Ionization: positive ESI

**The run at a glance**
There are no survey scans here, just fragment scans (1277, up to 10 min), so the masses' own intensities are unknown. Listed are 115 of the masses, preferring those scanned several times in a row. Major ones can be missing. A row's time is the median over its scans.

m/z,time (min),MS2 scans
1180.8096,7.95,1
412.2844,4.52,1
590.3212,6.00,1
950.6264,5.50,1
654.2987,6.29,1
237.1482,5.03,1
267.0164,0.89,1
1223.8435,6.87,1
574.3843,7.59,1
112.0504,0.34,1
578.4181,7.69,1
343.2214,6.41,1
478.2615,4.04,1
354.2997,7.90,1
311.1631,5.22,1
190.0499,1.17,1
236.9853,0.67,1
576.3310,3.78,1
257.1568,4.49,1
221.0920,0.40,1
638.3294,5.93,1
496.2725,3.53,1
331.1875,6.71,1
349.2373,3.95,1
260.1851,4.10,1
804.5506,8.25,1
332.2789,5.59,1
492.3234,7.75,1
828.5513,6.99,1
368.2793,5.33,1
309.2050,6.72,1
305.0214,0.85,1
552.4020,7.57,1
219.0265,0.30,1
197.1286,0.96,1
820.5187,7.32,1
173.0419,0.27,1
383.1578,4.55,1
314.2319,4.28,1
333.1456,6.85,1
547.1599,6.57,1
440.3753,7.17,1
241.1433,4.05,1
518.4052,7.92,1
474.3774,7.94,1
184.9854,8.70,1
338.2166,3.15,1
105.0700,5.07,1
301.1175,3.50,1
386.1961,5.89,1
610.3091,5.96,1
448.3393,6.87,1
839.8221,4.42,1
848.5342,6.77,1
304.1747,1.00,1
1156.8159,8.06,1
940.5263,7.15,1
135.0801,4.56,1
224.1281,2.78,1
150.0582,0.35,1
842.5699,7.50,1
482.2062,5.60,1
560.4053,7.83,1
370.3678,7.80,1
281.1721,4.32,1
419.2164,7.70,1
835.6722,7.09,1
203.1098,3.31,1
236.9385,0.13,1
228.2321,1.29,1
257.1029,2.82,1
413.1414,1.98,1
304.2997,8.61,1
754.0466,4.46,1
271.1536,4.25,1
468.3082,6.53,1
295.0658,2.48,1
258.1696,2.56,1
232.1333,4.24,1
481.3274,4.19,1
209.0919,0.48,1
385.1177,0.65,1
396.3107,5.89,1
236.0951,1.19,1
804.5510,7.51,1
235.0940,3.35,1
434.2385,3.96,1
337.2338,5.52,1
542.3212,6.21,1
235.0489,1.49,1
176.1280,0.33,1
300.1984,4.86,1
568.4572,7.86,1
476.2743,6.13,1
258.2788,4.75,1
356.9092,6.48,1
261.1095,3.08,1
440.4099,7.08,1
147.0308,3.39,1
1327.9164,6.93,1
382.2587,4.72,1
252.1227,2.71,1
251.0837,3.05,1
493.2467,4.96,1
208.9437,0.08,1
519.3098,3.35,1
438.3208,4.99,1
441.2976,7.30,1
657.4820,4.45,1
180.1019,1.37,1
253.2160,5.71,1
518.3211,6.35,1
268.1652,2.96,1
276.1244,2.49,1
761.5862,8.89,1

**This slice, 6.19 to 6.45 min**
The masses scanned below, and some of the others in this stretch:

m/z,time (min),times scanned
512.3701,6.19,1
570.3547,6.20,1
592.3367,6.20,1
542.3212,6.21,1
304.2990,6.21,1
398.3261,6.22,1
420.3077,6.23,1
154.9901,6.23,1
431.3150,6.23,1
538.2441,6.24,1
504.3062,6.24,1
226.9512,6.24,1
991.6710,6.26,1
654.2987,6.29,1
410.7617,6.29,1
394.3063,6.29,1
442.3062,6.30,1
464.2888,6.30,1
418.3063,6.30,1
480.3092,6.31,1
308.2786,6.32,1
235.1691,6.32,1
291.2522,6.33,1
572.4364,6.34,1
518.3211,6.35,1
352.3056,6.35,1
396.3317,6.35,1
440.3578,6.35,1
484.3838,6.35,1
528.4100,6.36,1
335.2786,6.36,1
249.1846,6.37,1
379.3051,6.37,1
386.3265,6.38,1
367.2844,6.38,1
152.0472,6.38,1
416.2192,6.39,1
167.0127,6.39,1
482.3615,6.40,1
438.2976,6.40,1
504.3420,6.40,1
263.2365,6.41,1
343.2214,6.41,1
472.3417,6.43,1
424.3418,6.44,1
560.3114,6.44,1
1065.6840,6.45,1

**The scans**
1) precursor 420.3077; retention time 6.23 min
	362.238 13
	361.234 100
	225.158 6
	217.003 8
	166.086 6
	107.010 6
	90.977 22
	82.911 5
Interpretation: Likely formula C23H43NO4 ([M+Na]+, ion C23H43NNaO4+). (p = 0.72). Likely class: Fatty Acyls.
Peak assignments:
  107.010: C4H4NaO2+
  166.086: C9H12NO2+
  361.234: C20H34NaO4+ (loss of C3H9N)

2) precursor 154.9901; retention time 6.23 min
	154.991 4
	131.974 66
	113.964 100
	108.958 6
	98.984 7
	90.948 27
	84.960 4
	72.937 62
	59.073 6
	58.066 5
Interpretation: Reads as inorganic or metal-containing ion. (p = 0.80)

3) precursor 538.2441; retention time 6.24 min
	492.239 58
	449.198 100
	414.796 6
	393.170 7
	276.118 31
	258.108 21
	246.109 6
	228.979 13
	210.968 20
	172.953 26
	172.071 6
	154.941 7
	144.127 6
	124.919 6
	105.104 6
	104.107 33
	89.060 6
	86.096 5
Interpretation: Precursor loses CH2O2 to 492.239. Fragments with one fitting formula: 104.107 C5H14NO+, 89.060 C4H9O2+. Commonly read as 104.107 (choline), though other structures fit. Formula: undetermined. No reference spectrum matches.

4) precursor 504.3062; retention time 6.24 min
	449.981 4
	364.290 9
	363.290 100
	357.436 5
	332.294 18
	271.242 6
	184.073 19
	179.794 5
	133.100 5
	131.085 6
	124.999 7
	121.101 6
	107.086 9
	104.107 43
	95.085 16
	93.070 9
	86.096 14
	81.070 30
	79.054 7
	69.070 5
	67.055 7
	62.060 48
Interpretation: Composition C25H47NO7P+; not identified further. (p = 1.00). Likely class: Glycerophospholipids.
Peak assignments:
  62.060: C2H8NO+
  67.055: C5H7+
  69.070: C5H9+
  79.054: C6H7+
  81.070: C6H9+
  86.096: C5H12N+
  93.070: C7H9+
  95.085: C7H11+
  104.107: C5H14NO+
  107.086: C8H11+
  121.101: C9H13+
  124.999: C2H6O4P+
  131.085: C10H11+
  184.073: C5H15NO4P+
  271.242: C20H31+
  332.294: C22H38NO+
  363.290: C23H39O3+

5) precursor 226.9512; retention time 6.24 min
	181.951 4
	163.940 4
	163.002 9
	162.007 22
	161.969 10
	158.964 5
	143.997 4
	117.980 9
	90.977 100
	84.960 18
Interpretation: Reads as salt cluster ion. (p = 0.80)

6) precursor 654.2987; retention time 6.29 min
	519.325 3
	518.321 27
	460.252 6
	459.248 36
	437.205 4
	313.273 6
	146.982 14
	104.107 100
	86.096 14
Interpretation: Fragments with one fitting formula: 104.107 C5H14NO+, 86.096 C5H12N+. Commonly read as 104.107 (choline), though other structures fit. Formula: undetermined. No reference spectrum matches.

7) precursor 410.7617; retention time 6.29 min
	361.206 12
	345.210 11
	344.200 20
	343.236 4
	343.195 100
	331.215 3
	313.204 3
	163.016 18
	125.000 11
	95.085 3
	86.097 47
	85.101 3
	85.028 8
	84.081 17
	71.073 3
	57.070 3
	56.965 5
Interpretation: Fragments with one fitting formula: 86.097 C5H12N+, 85.028 C4H5O2+, 84.081 C5H10N+. Commonly read as 86.097 (leucine or isoleucine immonium), 84.081 (lysine or pipecolate immonium), though other structures fit. Formula: undetermined. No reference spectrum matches.

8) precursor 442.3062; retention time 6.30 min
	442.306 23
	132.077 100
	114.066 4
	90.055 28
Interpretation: Tentative composition C26H40N3O3+. (p = 0.66). Likely class: Carboxylic acids and derivatives.
Peak assignments:
  90.055: C3H8NO2+
  114.066: C4H8N3O+
  132.077: C4H10N3O2+
  442.306: C26H40N3O3+ precursor

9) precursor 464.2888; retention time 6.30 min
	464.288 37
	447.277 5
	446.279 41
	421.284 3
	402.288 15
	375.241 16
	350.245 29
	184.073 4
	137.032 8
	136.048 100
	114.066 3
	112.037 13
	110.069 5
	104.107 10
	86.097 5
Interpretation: Precursor loses H2O to 446.279. Fragments with one fitting formula: 104.107 C5H14NO+, 86.097 C5H12N+. Formula: undetermined. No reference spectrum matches.

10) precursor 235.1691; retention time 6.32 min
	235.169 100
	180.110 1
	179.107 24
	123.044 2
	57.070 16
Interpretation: Likely 3,5-Ditert-butyl-4-hydroxybenzaldehyde, CC(C)(C)c1cc(C=O)cc(C(C)(C)C)c1O (C15H22O2, [M+H]+). (p = 0.77).
Candidates for C15H22O2 [M+H]+, with the chance of each:
  3,5-Ditert-butyl-4-hydroxybenzaldehyde, CC(C)(C)c1cc(C=O)cc(C(C)(C)C)c1O 0.77
  3,5-Di-tert-butylsalicylaldehyde, CC(C)(C)c1cc(C=O)c(O)c(C(C)(C)C)c1 0.06
  other 0.17
Peak assignments:
  57.070: C4H9+ from *C(C)(C)C
  123.044: C7H7O2+
  179.107: C11H15O2+ from *c1cc(C=O)cc(C(C)(C)C)c1O
  235.169: C15H23O2+ precursor

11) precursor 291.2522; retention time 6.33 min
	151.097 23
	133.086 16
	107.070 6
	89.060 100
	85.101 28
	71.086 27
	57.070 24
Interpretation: [M+H]+ of C16H34O4; a weak lead is 2-[2-(2-decoxyethoxy)ethoxy]ethanol, CCCCCCCCCCOCCOCCOCCO or something close to it. (p = 0.54). Likely class: Organooxygen compounds.
Peak assignments:
  57.070: C4H9+
  71.086: C5H11+
  85.101: C6H13+
  107.070: C4H11O3+
  151.097: C6H15O4+

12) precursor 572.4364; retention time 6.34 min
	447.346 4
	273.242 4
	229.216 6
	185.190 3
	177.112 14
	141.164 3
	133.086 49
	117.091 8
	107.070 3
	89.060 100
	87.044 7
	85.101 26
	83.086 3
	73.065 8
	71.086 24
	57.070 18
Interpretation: [M+NH4]+ of C28H58O10; a weak lead is CCCCCCCCCCOCCOCCOCCOCCOCCOCCOCCOCCOCCO or something close to it. (p = 0.54). Likely class: Organooxygen compounds.
Peak assignments:
  57.070: C4H9+
  71.086: C5H11+
  73.065: C4H9O+
  85.101: C6H13+
  87.044: C4H7O2+
  89.060: C4H9O2+
  117.091: C6H13O2+
  133.086: C6H13O3+
  177.112: C8H17O4+
  229.216: C14H29O2+
  273.242: C16H33O3+

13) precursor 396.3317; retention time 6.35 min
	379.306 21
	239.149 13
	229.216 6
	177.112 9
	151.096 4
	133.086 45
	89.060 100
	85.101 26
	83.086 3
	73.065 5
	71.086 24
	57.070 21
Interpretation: [M+NH4]+ of C20H42O6; a weak lead is 2-[2-[2-[2-(2-decoxyethoxy)ethoxy]ethoxy]ethoxy]ethanol, CCCCCCCCCCOCCOCCOCCOCCOCCO or something close to it. (p = 0.53). Likely class: Organooxygen compounds.
Peak assignments:
  57.070: C4H9+
  71.086: C5H11+
  73.065: C4H9O+
  85.101: C6H13+
  89.060: C4H9O2+
  133.086: C6H13O3+
  177.112: C8H17O4+
  239.149: C10H23O6+
  379.306: C20H43O6+ (loss of NH3)

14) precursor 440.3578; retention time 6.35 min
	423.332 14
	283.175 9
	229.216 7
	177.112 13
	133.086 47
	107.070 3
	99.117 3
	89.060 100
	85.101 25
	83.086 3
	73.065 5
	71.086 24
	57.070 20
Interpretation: [M+NH4]+ of C22H46O7; a weak lead is CCCCCCCCCCOCCOCCOCCOCCOCCOCCO or something close to it. (p = 0.64). Likely class: Organooxygen compounds.
Peak assignments:
  57.070: C4H9+
  71.086: C5H11+
  73.065: C4H9O+
  85.101: C6H13+
  89.060: C4H9O2+
  133.086: C6H13O3+
  177.112: C8H17O4+
  229.216: C14H29O2+
  283.175: C12H27O7+
  423.332: C22H47O7+ (loss of NH3)

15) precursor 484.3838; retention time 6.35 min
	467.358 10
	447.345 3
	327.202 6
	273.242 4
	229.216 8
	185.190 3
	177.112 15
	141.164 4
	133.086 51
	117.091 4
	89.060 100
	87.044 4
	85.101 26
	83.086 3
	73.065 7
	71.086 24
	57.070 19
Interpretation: [M+NH4]+ of C24H50O8; a weak lead is CCCCCCCCCCOCCOCCOCCOCCOCCOCCOCCO or something close to it. (p = 0.68). Likely class: Organooxygen compounds.
Peak assignments:
  57.070: C4H9+
  71.086: C5H11+
  73.065: C4H9O+
  85.101: C6H13+
  89.060: C4H9O2+
  117.091: C6H13O2+
  133.086: C6H13O3+
  141.164: C10H21+
  177.112: C8H17O4+
  229.216: C14H29O2+
  327.202: C14H31O8+
  467.358: C24H51O8+ (loss of NH3)

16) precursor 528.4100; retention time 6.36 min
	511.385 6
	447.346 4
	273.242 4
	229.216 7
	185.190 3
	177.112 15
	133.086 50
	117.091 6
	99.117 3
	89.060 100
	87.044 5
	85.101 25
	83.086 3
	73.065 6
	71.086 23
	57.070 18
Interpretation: Likely CCCCCCCCCCOCCOCCOCCOCCOCCOCCOCCOCCO or a close isomer (C26H54O9, [M+NH4]+). (p = 0.71). Likely class: Organooxygen compounds.
Peak assignments:
  57.070: C4H9+
  71.086: C5H11+
  73.065: C4H9O+
  85.101: C6H13+
  87.044: C4H7O2+
  89.060: C4H9O2+
  117.091: C6H13O2+
  133.086: C6H13O3+
  177.112: C8H17O4+
  229.216: C14H29O2+
  511.385: C26H55O9+ (loss of NH3)

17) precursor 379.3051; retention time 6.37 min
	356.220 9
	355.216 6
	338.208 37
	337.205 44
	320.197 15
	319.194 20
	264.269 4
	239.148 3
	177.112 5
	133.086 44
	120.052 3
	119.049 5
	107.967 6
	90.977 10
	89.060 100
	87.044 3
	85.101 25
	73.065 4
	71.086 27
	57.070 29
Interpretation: Comes out with scan 13, and together they fit one molecule, C20H42O6, as [M+NH4]+ there and [M+H]+ here. [M+H]+ of C20H42O6; a weak lead is 2-[2-[2-[2-(2-decoxyethoxy)ethoxy]ethoxy]ethoxy]ethanol, CCCCCCCCCCOCCOCCOCCOCCOCCO or something close to it. (p = 0.61). Likely class: Organooxygen compounds.
Peak assignments:
  57.070: C4H9+
  71.086: C5H11+
  73.065: C4H9O+
  85.101: C6H13+
  89.060: C4H9O2+
  119.049: C8H7O+
  133.086: C6H13O3+
  177.112: C8H17O4+

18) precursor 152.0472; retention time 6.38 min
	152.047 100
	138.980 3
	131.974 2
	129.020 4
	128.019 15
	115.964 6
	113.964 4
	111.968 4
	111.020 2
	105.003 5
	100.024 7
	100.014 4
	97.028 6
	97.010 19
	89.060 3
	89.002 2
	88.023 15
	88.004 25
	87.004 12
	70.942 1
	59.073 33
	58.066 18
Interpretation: Fragments with one fitting formula: 97.028 C5H5O2+, 89.060 C4H9O2+, 58.066 C3H8N+. Formula: undetermined. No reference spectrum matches.

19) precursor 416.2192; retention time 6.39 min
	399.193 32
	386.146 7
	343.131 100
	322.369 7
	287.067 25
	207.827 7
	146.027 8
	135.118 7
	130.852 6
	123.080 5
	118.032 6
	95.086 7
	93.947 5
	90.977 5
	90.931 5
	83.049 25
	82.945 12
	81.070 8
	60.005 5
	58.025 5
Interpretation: Tentative composition C22H35KNO4+. Another ion of the same compound would help confirm this. (p = 0.58).
Peak assignments:
  81.070: C6H9+
  83.049: C5H7O+
  95.086: C7H11+
  123.080: C8H11O+
  135.118: C10H15+
  287.067: C14H16KO4+
  343.131: C18H24KO4+ (loss of C4H11N)
  399.193: C22H32KO4+ (loss of NH3)

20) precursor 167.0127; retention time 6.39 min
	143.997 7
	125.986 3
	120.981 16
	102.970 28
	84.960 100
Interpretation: Reads as inorganic or metal-containing ion. (p = 0.80)

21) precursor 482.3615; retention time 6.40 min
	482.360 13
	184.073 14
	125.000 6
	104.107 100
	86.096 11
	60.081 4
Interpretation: Lipid LPC O-16:0 (C24H52NO6P, [M+H]+), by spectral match.
Peak assignments:
  60.081: C3H10N+
  86.096: C5H12N+
  104.107: C5H14NO+
  125.000: C2H6O4P+
  184.073: C5H15NO4P+
  482.360: C24H53NO6P+ precursor

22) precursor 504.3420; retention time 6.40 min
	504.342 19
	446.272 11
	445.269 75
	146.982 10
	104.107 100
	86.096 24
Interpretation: Appears at about the same time as scan 21, and together they fit one molecule, C24H52NO6P, as [M+H]+ there and [M+Na]+ here. Tentatively the lipid LPC O-16:0 (C24H52NO6P, [M+Na]+). (p = 0.64).
Peak assignments:
  86.096: C5H12N+
  104.107: C5H14NO+
  146.982: C2H5NaO4P+
  445.269: C21H43NaO6P+ (loss of C3H9N)
  504.342: C24H52NNaO6P+ precursor

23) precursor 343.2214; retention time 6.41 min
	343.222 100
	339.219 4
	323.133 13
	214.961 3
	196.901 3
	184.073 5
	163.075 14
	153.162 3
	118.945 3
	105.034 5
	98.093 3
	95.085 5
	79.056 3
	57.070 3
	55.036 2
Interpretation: Fragments with one fitting formula: 95.085 C7H11+, 57.070 C4H9+. Formula: undetermined. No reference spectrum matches.

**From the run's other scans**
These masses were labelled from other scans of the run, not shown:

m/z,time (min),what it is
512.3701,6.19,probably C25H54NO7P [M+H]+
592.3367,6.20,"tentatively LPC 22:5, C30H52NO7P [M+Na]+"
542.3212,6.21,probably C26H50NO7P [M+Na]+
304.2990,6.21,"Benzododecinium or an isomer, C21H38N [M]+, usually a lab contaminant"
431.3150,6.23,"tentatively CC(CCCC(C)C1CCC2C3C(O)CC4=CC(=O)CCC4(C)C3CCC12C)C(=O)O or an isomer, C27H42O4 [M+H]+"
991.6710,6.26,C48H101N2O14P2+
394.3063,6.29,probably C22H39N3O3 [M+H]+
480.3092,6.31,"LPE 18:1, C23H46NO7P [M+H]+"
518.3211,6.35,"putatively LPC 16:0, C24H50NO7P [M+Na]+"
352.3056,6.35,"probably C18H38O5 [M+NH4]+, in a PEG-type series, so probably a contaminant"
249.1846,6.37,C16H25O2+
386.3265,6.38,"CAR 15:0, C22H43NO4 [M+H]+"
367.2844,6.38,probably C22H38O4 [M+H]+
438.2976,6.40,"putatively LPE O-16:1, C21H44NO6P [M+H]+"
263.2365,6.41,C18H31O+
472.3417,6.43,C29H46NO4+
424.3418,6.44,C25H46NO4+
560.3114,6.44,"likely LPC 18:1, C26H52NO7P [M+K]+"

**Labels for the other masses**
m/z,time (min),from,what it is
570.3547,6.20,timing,probably [M+H]+ of the molecule that gives 592.3367 (tentatively LPC 22:5)
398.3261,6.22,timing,probably [M+H]+ of the molecule that gives 420.3077 (C23H43NO4)
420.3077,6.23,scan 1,probably C23H43NO4 [M+Na]+
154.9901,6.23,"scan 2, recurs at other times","probably an inorganic or metal-containing ion (perhaps background, or a peak's tail)"
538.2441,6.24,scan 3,no label
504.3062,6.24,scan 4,C25H47NO7P+
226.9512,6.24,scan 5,probably a salt cluster ion
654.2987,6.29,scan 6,no label
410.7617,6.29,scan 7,no label
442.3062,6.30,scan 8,tentatively C26H40N3O3+
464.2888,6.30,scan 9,no label
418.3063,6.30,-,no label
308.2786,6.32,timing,"probably [M+NH4]+ of the molecule that gives 291.2522 (tentatively 2-[2-(2-decoxyethoxy)ethoxy]ethanol or an isomer), usually a lab contaminant"
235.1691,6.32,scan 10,"likely 3,5-Ditert-butyl-4-hydroxybenzaldehyde, C15H22O2 [M+H]+, usually a lab contaminant"
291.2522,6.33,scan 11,"tentatively 2-[2-(2-decoxyethoxy)ethoxy]ethanol or an isomer, C16H34O4 [M+H]+, usually a lab contaminant"
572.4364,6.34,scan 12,"tentatively CCCCCCCCCCOCCOCCOCCOCCOCCOCCOCCOCCOCCO or an isomer, C28H58O10 [M+NH4]+, usually a lab contaminant"
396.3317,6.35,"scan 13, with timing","probably [M+NH4]+ of the molecule that gives 379.3051 (C20H42O6), usually a lab contaminant"
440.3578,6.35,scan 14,"tentatively CCCCCCCCCCOCCOCCOCCOCCOCCOCCO or an isomer, C22H46O7 [M+NH4]+, usually a lab contaminant"
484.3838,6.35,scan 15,"tentatively CCCCCCCCCCOCCOCCOCCOCCOCCOCCOCCO or an isomer, C24H50O8 [M+NH4]+, usually a lab contaminant"
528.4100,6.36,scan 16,"likely CCCCCCCCCCOCCOCCOCCOCCOCCOCCOCCOCCO or an isomer, C26H54O9 [M+NH4]+, usually a lab contaminant"
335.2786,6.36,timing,"probably [M+H]+ of the molecule that gives 352.3056 (C18H38O5), in a PEG-type series, so probably a contaminant"
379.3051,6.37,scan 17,"tentatively 2-[2-[2-[2-(2-decoxyethoxy)ethoxy]ethoxy]ethoxy]ethanol or an isomer, C20H42O6 [M+H]+, usually a lab contaminant"
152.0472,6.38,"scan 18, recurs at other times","no label (perhaps background, or a peak's tail)"
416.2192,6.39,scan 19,tentatively C22H35KNO4+
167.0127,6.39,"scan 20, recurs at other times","probably an inorganic or metal-containing ion (perhaps background, or a peak's tail)"
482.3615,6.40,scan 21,"putatively LPC O-16:0, C24H52NO6P [M+H]+"
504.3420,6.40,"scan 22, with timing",probably [M+Na]+ of the molecule that gives 482.3615 (putatively LPC O-16:0)
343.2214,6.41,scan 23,no label
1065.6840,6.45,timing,probably [2M+Na]+ of the molecule that gives 560.3114 (likely LPC 18:1)

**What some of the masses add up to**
- At 6.20 min, 2 masses probably come from one molecule, tentatively LPC 22:5 (C30H52NO7P): 592.3367 [M+Na]+ and 570.3547 [M+H]+.
- At 6.23 min, 2 masses probably come from one molecule, C23H43NO4: 420.3077 [M+Na]+ and 398.3261 [M+H]+.
- At 6.33 min, 2 masses probably come from one molecule, tentatively 2-[2-(2-decoxyethoxy)ethoxy]ethanol or an isomer (C16H34O4), usually a lab contaminant: 291.2522 [M+H]+ and 308.2786 [M+NH4]+.
- At 6.35 min, 2 masses probably come from one molecule, C18H38O5, in a PEG-type series, so probably a contaminant: 352.3056 [M+NH4]+ and 335.2786 [M+H]+.
- At 6.37 min, 2 masses probably come from one molecule, tentatively 2-[2-[2-[2-(2-decoxyethoxy)ethoxy]ethoxy]ethoxy]ethanol or an isomer (C20H42O6), usually a lab contaminant: 379.3051 [M+H]+ and 396.3317 [M+NH4]+.
- At 6.40 min, 2 masses probably come from one molecule, putatively LPC O-16:0 (C24H52NO6P): 482.3615 [M+H]+ and 504.3420 [M+Na]+.
- At 6.44 min, 2 masses probably come from one molecule, likely LPC 18:1 (C26H52NO7P): 560.3114 [M+K]+ and 1065.6840 [2M+Na]+.